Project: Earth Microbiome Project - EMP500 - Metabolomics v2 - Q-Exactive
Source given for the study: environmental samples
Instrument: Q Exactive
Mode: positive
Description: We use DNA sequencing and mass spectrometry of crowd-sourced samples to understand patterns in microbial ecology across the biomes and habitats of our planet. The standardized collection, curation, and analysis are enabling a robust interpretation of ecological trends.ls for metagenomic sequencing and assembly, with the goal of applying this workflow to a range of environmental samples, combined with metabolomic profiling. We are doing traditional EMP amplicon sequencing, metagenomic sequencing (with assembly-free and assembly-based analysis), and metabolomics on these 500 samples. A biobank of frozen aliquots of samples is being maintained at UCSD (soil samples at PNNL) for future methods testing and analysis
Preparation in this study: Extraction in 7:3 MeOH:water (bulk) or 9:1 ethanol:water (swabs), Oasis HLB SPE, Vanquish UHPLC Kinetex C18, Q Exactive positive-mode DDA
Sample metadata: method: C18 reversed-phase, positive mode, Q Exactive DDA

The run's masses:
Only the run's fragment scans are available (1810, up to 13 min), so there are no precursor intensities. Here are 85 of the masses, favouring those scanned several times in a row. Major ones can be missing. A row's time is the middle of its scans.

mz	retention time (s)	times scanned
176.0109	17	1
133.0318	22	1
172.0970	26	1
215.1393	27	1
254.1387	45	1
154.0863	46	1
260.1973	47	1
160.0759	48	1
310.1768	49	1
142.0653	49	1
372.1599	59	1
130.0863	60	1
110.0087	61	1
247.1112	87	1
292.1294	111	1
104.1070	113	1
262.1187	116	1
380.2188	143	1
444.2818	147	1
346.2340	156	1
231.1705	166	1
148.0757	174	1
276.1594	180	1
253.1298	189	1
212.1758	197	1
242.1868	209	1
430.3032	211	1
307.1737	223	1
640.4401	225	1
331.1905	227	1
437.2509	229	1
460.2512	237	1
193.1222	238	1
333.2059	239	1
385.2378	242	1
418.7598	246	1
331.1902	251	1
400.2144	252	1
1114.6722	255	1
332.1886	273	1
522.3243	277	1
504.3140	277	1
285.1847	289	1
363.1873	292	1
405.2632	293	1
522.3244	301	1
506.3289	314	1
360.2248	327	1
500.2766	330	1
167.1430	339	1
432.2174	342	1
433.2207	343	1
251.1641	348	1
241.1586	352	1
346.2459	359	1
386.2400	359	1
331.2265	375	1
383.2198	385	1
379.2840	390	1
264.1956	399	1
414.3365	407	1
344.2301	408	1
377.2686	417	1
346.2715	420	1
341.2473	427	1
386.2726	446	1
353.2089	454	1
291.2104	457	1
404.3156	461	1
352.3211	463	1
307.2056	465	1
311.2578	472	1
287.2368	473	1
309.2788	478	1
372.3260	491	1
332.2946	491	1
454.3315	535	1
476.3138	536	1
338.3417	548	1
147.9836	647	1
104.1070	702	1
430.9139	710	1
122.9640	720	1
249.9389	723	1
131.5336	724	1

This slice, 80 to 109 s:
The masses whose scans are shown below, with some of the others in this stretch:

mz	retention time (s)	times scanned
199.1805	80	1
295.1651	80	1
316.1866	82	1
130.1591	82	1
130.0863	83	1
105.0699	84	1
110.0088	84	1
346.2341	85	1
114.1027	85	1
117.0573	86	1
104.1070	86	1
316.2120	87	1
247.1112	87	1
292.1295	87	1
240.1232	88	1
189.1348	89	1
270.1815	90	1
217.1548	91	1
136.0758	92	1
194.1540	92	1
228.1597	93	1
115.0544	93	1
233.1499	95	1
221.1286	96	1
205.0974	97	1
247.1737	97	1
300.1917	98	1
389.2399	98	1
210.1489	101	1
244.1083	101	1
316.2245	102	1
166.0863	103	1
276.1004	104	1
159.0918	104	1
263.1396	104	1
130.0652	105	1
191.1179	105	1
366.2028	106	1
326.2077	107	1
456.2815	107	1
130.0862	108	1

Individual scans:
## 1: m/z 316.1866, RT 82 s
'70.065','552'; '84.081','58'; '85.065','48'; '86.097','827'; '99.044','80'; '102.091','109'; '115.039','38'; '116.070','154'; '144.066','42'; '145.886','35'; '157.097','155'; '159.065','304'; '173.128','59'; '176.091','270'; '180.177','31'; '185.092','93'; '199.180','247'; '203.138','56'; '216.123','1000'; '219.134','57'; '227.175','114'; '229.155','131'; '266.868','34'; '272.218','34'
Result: C14H26N3O5+; most likely C14H25N3O5 as [M+H]+. No structure assigned.
Peaks: m/z 70.065 C4H8N+; m/z 84.081 C5H10N+; m/z 85.065 C5H9O+; m/z 86.097 C5H12N+; m/z 99.044 C5H7O2+; m/z 102.091 C5H12NO+; m/z 116.070 C5H10NO2+; m/z 144.066 C6H10NO3+ (loss of C8H16N2O2); m/z 157.097 C7H13N2O2+ (loss of C7H13NO3); m/z 159.065 C7H11O4+ (loss of C7H15N3O); m/z 173.128 C8H17N2O2+ (loss of C6H9NO3); m/z 176.091 C7H14NO4+ (loss of C7H12N2O); m/z 185.092 C8H13N2O3+ (loss of C6H13NO2); m/z 199.180 C11H23N2O+ (loss of C3H3NO4); m/z 203.138 C9H19N2O3+ (loss of C5H7NO2); m/z 216.123 C10H18NO4+ (loss of C4H8N2O); m/z 219.134 C9H19N2O4+ (loss of C5H7NO); m/z 227.175 C12H23N2O2+ (loss of C2H3NO3); m/z 229.155 C11H21N2O3+ (loss of C3H5NO2)
Ranked candidates for C14H25N3O5 [M+H]+: Ser-Pro-Ile, CCC(C)C(NC(=O)C1CCCN1C(=O)C(N)CO)C(=O)O 0.07; Ser-Pro-Leu, CC(C)CC(NC(=O)C1CCCN1C(=O)C(N)CO)C(=O)O 0.05; none of these 0.88

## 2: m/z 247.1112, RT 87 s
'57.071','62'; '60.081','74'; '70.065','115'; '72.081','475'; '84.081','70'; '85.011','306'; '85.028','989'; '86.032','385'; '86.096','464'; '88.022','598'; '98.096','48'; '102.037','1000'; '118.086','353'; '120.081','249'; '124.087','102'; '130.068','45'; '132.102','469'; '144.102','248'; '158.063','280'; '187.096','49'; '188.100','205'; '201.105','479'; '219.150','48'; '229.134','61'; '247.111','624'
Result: C10H19N2O3S+; most likely C10H18N2O3S as [M+H]+. No structure assigned.
Peaks: m/z 57.071 C4H9+ (loss of C6H10N2O3S); m/z 60.081 C3H10N+ (loss of C7H9NO3S); m/z 70.065 C4H8N+ (loss of C6H11NO3S); m/z 72.081 C4H10N+ (loss of C6H9NO3S); m/z 84.081 C5H10N+ (loss of C5H9NO3S); m/z 85.011 C4H5S+ (loss of C6H14N2O3); m/z 85.028 C4H5O2+ (loss of C6H14N2OS); m/z 86.096 C5H12N+ (loss of C5H7NO3S); m/z 88.022 C3H6NS+ (loss of C7H13NO3); m/z 98.096 C6H12N+ (loss of C4H7NO3S); m/z 102.037 C4H8NS+ (loss of C6H11NO3); m/z 118.086 C5H12NO2+ (loss of C5H7NOS); m/z 120.081 C8H10N+; m/z 130.068 C6H12NS+ (loss of C4H7NO3); m/z 132.102 C6H14NO2+ (loss of C4H5NOS); m/z 144.102 C7H14NO2+ (loss of C3H5NOS); m/z 158.063 C7H12NOS+ (loss of C3H7NO2); m/z 201.105 C9H17N2OS+ (loss of CH2O2); m/z 247.111 precursor

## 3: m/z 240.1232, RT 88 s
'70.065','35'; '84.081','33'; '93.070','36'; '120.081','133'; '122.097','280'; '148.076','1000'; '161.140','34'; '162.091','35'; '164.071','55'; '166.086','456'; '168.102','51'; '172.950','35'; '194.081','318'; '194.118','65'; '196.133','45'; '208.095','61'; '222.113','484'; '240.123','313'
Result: C12H18NO4+; most likely C12H17NO4 as [M+H]+. No structure assigned.
Peaks: m/z 120.081 C8H10N+ (loss of C4H8O4); m/z 122.097 C8H12N+ (loss of C4H6O4); m/z 148.076 C9H10NO+ (loss of C3H8O3); m/z 164.071 C9H10NO2+ (loss of C3H8O2); m/z 166.086 C9H12NO2+ (loss of C3H6O2); m/z 168.102 C9H14NO2+ (loss of C3H4O2); m/z 194.081 C10H12NO3+ (loss of C2H6O); m/z 194.118 C11H16NO2+ (loss of CH2O2); m/z 196.133 C11H18NO2+ (loss of CO2); m/z 222.113 C12H16NO3+ (loss of H2O); m/z 240.123 precursor

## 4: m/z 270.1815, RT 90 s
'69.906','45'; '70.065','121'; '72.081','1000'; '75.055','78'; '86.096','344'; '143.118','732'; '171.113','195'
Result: Ion formula probably C13H24N3O3+. This ion alone may not settle the call.
Peaks: m/z 70.065 C4H8N+; m/z 72.081 C4H10N+ (loss of C9H14N2O3); m/z 75.055 C2H7N2O+ (loss of C11H17NO2); m/z 86.096 C5H12N+ (loss of C8H12N2O3); m/z 143.118 C7H15N2O+ (loss of C6H9NO2); m/z 171.113 C8H15N2O2+ (loss of C5H9NO)

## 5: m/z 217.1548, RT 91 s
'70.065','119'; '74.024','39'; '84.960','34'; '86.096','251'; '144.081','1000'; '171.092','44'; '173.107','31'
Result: Ion formula probably C10H21N2O3+. This scan alone may not settle the call. Much of the strong signal is not assigned to this ion.

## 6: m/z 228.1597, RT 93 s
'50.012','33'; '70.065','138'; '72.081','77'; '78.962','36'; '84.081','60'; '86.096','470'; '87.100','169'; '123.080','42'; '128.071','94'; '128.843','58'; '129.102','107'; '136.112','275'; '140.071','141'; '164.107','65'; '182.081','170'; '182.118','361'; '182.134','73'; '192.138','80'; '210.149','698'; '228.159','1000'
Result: Composition C12H22NO3+; not identified further.
Peaks: m/z 70.065 C4H8N+ (loss of C8H14O3); m/z 72.081 C4H10N+ (loss of C8H12O3); m/z 84.081 C5H10N+ (loss of C7H12O3); m/z 86.096 C5H12N+ (loss of C7H10O3); m/z 123.080 C8H11O+ (loss of C4H11NO2); m/z 128.071 C6H10NO2+ (loss of C6H12O); m/z 136.112 C9H14N+ (loss of C3H8O3); m/z 140.071 C7H10NO2+ (loss of C5H12O); m/z 164.107 C10H14NO+; m/z 182.118 C10H16NO2+ (loss of C2H6O); m/z 192.138 C12H18NO+ (loss of 2 H2O); m/z 210.149 C12H20NO2+ (loss of H2O); m/z 228.159 precursor

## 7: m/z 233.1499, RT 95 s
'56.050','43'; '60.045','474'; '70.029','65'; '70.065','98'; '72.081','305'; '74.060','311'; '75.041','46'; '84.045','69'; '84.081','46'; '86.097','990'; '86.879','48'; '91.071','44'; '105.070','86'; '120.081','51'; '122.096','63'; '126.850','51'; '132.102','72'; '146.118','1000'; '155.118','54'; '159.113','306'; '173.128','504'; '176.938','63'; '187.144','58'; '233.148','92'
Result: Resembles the [M+H]+ spectrum of Ser-Ile (CCC(C)C(NC(=O)C(N)CO)C(=O)O, m/z 219.1339); the precursor differs by +CH2. That gives C10H20N2O4 ([M+H]+). The link is tentative.
Peaks: m/z 56.050 C3H6N+ (loss of C7H15NO4); m/z 60.045 C2H6NO+ (loss of C8H15NO3); m/z 70.065 C4H8N+ (loss of C6H13NO4); m/z 72.081 C4H10N+ (loss of C6H11NO4); m/z 74.060 C3H8NO+ (loss of C7H13NO3); m/z 84.045 C4H6NO+ (loss of C6H15NO3); m/z 84.081 C5H10N+ (loss of C5H11NO4); m/z 86.097 C5H12N+ (loss of C5H9NO4); m/z 105.070 C8H9+; m/z 132.102 C6H14NO2+ (loss of C4H7NO2); m/z 146.118 C7H16NO2+ (loss of C3H5NO2); m/z 155.118 C8H15N2O+ (loss of C2H6O3); m/z 173.128 C8H17N2O2+ (loss of C2H4O2); m/z 187.144 C9H19N2O2+ (loss of CH2O2); m/z 233.148 precursor

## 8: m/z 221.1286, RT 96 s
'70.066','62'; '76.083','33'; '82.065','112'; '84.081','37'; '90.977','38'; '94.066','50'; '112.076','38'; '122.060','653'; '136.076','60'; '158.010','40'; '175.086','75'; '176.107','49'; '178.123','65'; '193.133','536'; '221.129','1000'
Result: Composition C12H17N2O2+; not identified further.
Peaks: m/z 70.066 C4H8N+ (loss of C8H9NO2); m/z 82.065 C5H8N+ (loss of C7H9NO2); m/z 84.081 C5H10N+ (loss of C7H7NO2); m/z 94.066 C6H8N+ (loss of C6H9NO2); m/z 112.076 C6H10NO+ (loss of C6H7NO); m/z 122.060 C7H8NO+ (loss of C5H9NO); m/z 136.076 C8H10NO+ (loss of C4H7NO); m/z 176.107 C11H14NO+ (loss of CH3NO); m/z 178.123 C11H16NO+ (loss of HNCO); m/z 193.133 C11H17N2O+ (loss of CO); m/z 221.129 precursor

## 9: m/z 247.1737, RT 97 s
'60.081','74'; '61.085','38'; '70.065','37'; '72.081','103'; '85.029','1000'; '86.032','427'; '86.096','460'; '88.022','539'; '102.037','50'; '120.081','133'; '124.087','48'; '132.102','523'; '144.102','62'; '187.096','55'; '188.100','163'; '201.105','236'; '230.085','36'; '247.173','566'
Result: Ion formula probably C12H24NO4+. The selected precursor is its M+1 isotope peak.

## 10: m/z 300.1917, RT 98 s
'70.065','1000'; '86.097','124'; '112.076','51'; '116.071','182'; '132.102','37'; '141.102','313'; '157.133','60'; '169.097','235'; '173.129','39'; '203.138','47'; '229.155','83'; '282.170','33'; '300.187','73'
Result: C14H26N3O4+; most likely C14H25N3O4 as [M+H]+. No structure assigned.
Peaks: m/z 70.065 C4H8N+; m/z 86.097 C5H12N+; m/z 112.076 C6H10NO+ (loss of C8H16N2O3); m/z 116.071 C5H10NO2+ (loss of C9H16N2O2); m/z 141.102 C7H13N2O+ (loss of C7H13NO3); m/z 157.133 C8H17N2O+ (loss of C6H9NO3); m/z 169.097 C8H13N2O2+ (loss of C6H13NO2); m/z 203.138 C9H19N2O3+ (loss of C5H7NO); m/z 229.155 C11H21N2O3+ (loss of C3H5NO)
Ranked candidates for C14H25N3O4 [M+H]+: Ala-Ile-Pro, CCC(C)C(NC(=O)C(C)N)C(=O)N1CCCC1C(=O)O 0.20; Ala-Leu-Pro, CC(C)CC(NC(=O)C(C)N)C(=O)N1CCCC1C(=O)O 0.07; none of these 0.73

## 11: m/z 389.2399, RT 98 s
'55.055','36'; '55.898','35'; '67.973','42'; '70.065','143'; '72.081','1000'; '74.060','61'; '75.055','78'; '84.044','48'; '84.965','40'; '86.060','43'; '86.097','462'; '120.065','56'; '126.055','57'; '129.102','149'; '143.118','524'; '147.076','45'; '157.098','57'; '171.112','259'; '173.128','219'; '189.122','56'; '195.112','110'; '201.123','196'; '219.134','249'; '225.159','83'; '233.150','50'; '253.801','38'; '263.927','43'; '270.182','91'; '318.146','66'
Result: C17H33N4O6+; most likely C17H32N4O6 as [M+H]+. No structure assigned.
Peaks: m/z 70.065 C4H8N+; m/z 72.081 C4H10N+; m/z 74.060 C3H8NO+; m/z 75.055 C2H7N2O+; m/z 84.044 C4H6NO+; m/z 86.060 C4H8NO+; m/z 86.097 C5H12N+; m/z 120.065 C4H10NO3+; m/z 126.055 C6H8NO2+; m/z 129.102 C6H13N2O+; m/z 143.118 C7H15N2O+; m/z 147.076 C5H11N2O3+; m/z 157.098 C7H13N2O2+; m/z 171.112 C8H15N2O2+; m/z 173.128 C8H17N2O2+; m/z 195.112 C10H15N2O2+ (loss of C7H18N2O4); m/z 201.123 C9H17N2O3+ (loss of C8H16N2O3); m/z 219.134 C9H19N2O4+ (loss of C8H14N2O2); m/z 225.159 C12H21N2O2+ (loss of C5H12N2O4); m/z 233.150 C10H21N2O4+ (loss of C7H12N2O2); m/z 270.182 C13H24N3O3+ (loss of C4H9NO3)
Ranked candidates for C17H32N4O6 [M+H]+: CCC(C)C(NC(=O)CN)C(=O)NC(C(=O)NC(C(=O)O)C(C)O)C(C)C (in silico) 0.13; none of these 0.87

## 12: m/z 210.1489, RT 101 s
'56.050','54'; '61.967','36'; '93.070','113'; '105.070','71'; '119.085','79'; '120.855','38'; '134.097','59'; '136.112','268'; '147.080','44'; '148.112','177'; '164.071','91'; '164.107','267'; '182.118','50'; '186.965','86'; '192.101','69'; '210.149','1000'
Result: Composition C12H20NO2+; not identified further.
Peaks: m/z 56.050 C3H6N+ (loss of C9H14O2); m/z 93.070 C7H9+ (loss of C5H11NO2); m/z 105.070 C8H9+ (loss of C4H11NO2); m/z 119.085 C9H11+ (loss of C3H9NO2); m/z 134.097 C9H12N+ (loss of C3H8O2); m/z 136.112 C9H14N+ (loss of C3H6O2); m/z 147.080 C10H11O+; m/z 148.112 C10H14N+ (loss of C2H6O2); m/z 164.107 C10H14NO+ (loss of C2H6O); m/z 182.118 C10H16NO2+ (loss of C2H4); m/z 210.149 precursor

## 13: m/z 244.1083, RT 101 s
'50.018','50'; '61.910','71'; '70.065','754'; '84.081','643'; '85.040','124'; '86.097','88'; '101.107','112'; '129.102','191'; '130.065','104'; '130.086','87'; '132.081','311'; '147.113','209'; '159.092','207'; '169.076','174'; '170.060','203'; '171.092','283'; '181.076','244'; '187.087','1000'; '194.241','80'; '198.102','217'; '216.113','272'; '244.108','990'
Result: [M+H-H2O]+ of C13H15N3O3; a weak lead is Glycyl-tryptophan, NCC(=O)NC(Cc1c[nH]c2ccccc12)C(=O)O or something close to it.
Peaks: m/z 70.065 C4H8N+ (loss of C9H6N2O2); m/z 84.081 C5H10N+ (loss of C8H4N2O2); m/z 85.040 C3H5N2O+ (loss of C10H9NO); m/z 130.065 C9H8N+ (loss of C4H6N2O2); m/z 132.081 C9H10N+ (loss of C4H4N2O2); m/z 159.092 C10H11N2+ (loss of C3H3NO2); m/z 169.076 C11H9N2+ (loss of C2H5NO2); m/z 170.060 C11H8NO+ (loss of C2H6N2O); m/z 171.092 C11H11N2+ (loss of C2H3NO2); m/z 181.076 C12H9N2+ (loss of CH5NO2); m/z 187.087 C11H11N2O+ (loss of C2H3NO); m/z 198.102 C12H12N3+ (loss of CH2O2); m/z 216.113 C12H14N3O+ (loss of CO); m/z 244.108 precursor

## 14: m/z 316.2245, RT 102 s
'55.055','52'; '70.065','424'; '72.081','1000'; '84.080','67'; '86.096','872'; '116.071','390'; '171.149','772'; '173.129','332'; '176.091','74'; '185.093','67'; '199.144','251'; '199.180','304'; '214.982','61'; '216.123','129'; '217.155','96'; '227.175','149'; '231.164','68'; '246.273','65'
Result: C15H30N3O4+; most likely C15H29N3O4 as [M+H]+. No structure assigned.
Peaks: m/z 55.055 C4H7+; m/z 70.065 C4H8N+; m/z 72.081 C4H10N+; m/z 84.080 C5H10N+; m/z 86.096 C5H12N+; m/z 116.071 C5H10NO2+; m/z 171.149 C9H19N2O+ (loss of C6H11NO3); m/z 173.129 C8H17N2O2+ (loss of C7H13NO2); m/z 185.093 C8H13N2O3+ (loss of C7H17NO); m/z 199.144 C10H19N2O2+ (loss of C5H11NO2); m/z 199.180 C11H23N2O+ (loss of C4H7NO3); m/z 216.123 C10H18NO4+ (loss of C5H12N2); m/z 217.155 C10H21N2O3+ (loss of C5H9NO); m/z 227.175 C12H23N2O2+ (loss of C3H7NO2)

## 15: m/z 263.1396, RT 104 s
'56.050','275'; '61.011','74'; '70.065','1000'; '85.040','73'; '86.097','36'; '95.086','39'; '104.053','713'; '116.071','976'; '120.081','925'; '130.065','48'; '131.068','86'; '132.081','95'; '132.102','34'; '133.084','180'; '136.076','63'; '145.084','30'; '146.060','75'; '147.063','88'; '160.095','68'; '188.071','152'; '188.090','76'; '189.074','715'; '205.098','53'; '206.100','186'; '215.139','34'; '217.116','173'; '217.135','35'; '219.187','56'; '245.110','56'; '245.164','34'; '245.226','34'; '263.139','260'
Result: C14H19N2O3+; most likely C14H18N2O3 as [M+H]+. No structure assigned.
Peaks: m/z 56.050 C3H6N+; m/z 70.065 C4H8N+ (loss of C10H11NO3); m/z 85.040 C3H5N2O+ (loss of C11H14O2); m/z 116.071 C5H10NO2+ (loss of C9H9NO); m/z 120.081 C8H10N+ (loss of C6H9NO3); m/z 130.065 C9H8N+ (loss of C5H11NO3); m/z 132.081 C9H10N+ (loss of C5H9NO3); m/z 136.076 C8H10NO+ (loss of C6H9NO2); m/z 146.060 C9H8NO+ (loss of C5H11NO2); m/z 188.071 C11H10NO2+ (loss of C3H9NO); m/z 205.098 C11H13N2O2+ (loss of C3H6O); m/z 263.139 precursor

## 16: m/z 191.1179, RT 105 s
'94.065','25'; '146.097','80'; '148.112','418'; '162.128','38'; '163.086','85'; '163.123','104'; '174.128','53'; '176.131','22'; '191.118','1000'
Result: C11H15N2O+; most likely C11H14N2O as [M+H]+. No structure assigned.
Peaks: m/z 94.065 C6H8N+ (loss of C5H7NO); m/z 146.097 C10H12N+ (loss of CH3NO); m/z 148.112 C10H14N+ (loss of HNCO); m/z 163.086 C9H11N2O+ (loss of C2H4); m/z 163.123 C10H15N2+ (loss of CO); m/z 191.118 precursor
Ranked candidates for C11H14N2O [M+H]+: 3,4,6,7,8,9-hexahydro-2H-pyrido[3,4-b]indolizin-1-one, O=C1NCCc2c1cc1n2CCCC1 0.05; 1,3-diazatricyclo[6.4.1.04,13]trideca-6,8(13)-dien-2-one, O=C1NC2CC=CC3=C2N1CCCC3 0.04; 2,3,4,5,6,7,8,9-octahydropyrido[3,4-b]indol-1-one, O=C1NCCc2c1[nH]c1c2CCCC1 0.04; none of these 0.87

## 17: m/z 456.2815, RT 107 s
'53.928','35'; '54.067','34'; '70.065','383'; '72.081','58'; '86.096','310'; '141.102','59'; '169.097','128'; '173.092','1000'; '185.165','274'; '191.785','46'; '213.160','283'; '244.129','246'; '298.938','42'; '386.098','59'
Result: C21H38N5O6+; most likely C21H37N5O6 as [M+H]+. No structure assigned.
Peaks: m/z 70.065 C4H8N+; m/z 72.081 C4H10N+; m/z 86.096 C5H12N+; m/z 141.102 C7H13N2O+; m/z 169.097 C8H13N2O2+; m/z 173.092 C7H13N2O3+; m/z 185.165 C10H21N2O+; m/z 213.160 C11H21N2O2+; m/z 244.129 C10H18N3O4+

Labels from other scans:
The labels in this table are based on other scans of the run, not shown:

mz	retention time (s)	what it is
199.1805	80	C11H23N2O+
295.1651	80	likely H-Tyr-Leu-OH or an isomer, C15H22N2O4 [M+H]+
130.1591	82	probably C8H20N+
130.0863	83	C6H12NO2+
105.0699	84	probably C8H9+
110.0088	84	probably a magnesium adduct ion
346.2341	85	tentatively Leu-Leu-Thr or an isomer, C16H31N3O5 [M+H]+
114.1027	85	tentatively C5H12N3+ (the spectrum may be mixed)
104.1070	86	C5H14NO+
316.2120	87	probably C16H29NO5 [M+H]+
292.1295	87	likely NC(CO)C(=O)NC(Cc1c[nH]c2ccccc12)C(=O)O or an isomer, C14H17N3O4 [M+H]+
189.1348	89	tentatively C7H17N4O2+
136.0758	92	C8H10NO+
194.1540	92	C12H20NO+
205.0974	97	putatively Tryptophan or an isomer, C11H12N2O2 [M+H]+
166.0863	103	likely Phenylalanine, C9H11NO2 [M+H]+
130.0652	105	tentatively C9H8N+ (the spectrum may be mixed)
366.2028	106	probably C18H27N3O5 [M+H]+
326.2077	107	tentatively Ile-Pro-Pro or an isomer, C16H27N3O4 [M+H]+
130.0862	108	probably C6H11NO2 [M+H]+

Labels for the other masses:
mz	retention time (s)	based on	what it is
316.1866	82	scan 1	probably C14H25N3O5 [M+H]+
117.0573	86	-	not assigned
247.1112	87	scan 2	probably C10H18N2O3S [M+H]+
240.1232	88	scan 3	probably C12H17NO4 [M+H]+
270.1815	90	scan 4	tentatively C13H24N3O3+
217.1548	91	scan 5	tentatively C10H21N2O3+ (the spectrum may be mixed)
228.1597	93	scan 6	C12H22NO3+
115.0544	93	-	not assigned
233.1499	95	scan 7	probably C10H20N2O4 [M+H]+
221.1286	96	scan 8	C12H17N2O2+
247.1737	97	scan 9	perhaps an isotope peak of C12H24NO4+
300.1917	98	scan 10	probably C14H25N3O4 [M+H]+
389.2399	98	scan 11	probably C17H32N4O6 [M+H]+
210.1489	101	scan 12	C12H20NO2+
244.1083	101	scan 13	tentatively Glycyl-tryptophan or an isomer, C13H15N3O3 [M+H-H2O]+
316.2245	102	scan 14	probably C15H29N3O4 [M+H]+
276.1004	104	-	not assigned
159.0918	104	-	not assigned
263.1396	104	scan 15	probably C14H18N2O3 [M+H]+
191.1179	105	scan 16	probably C11H14N2O [M+H]+
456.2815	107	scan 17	probably C21H37N5O6 [M+H]+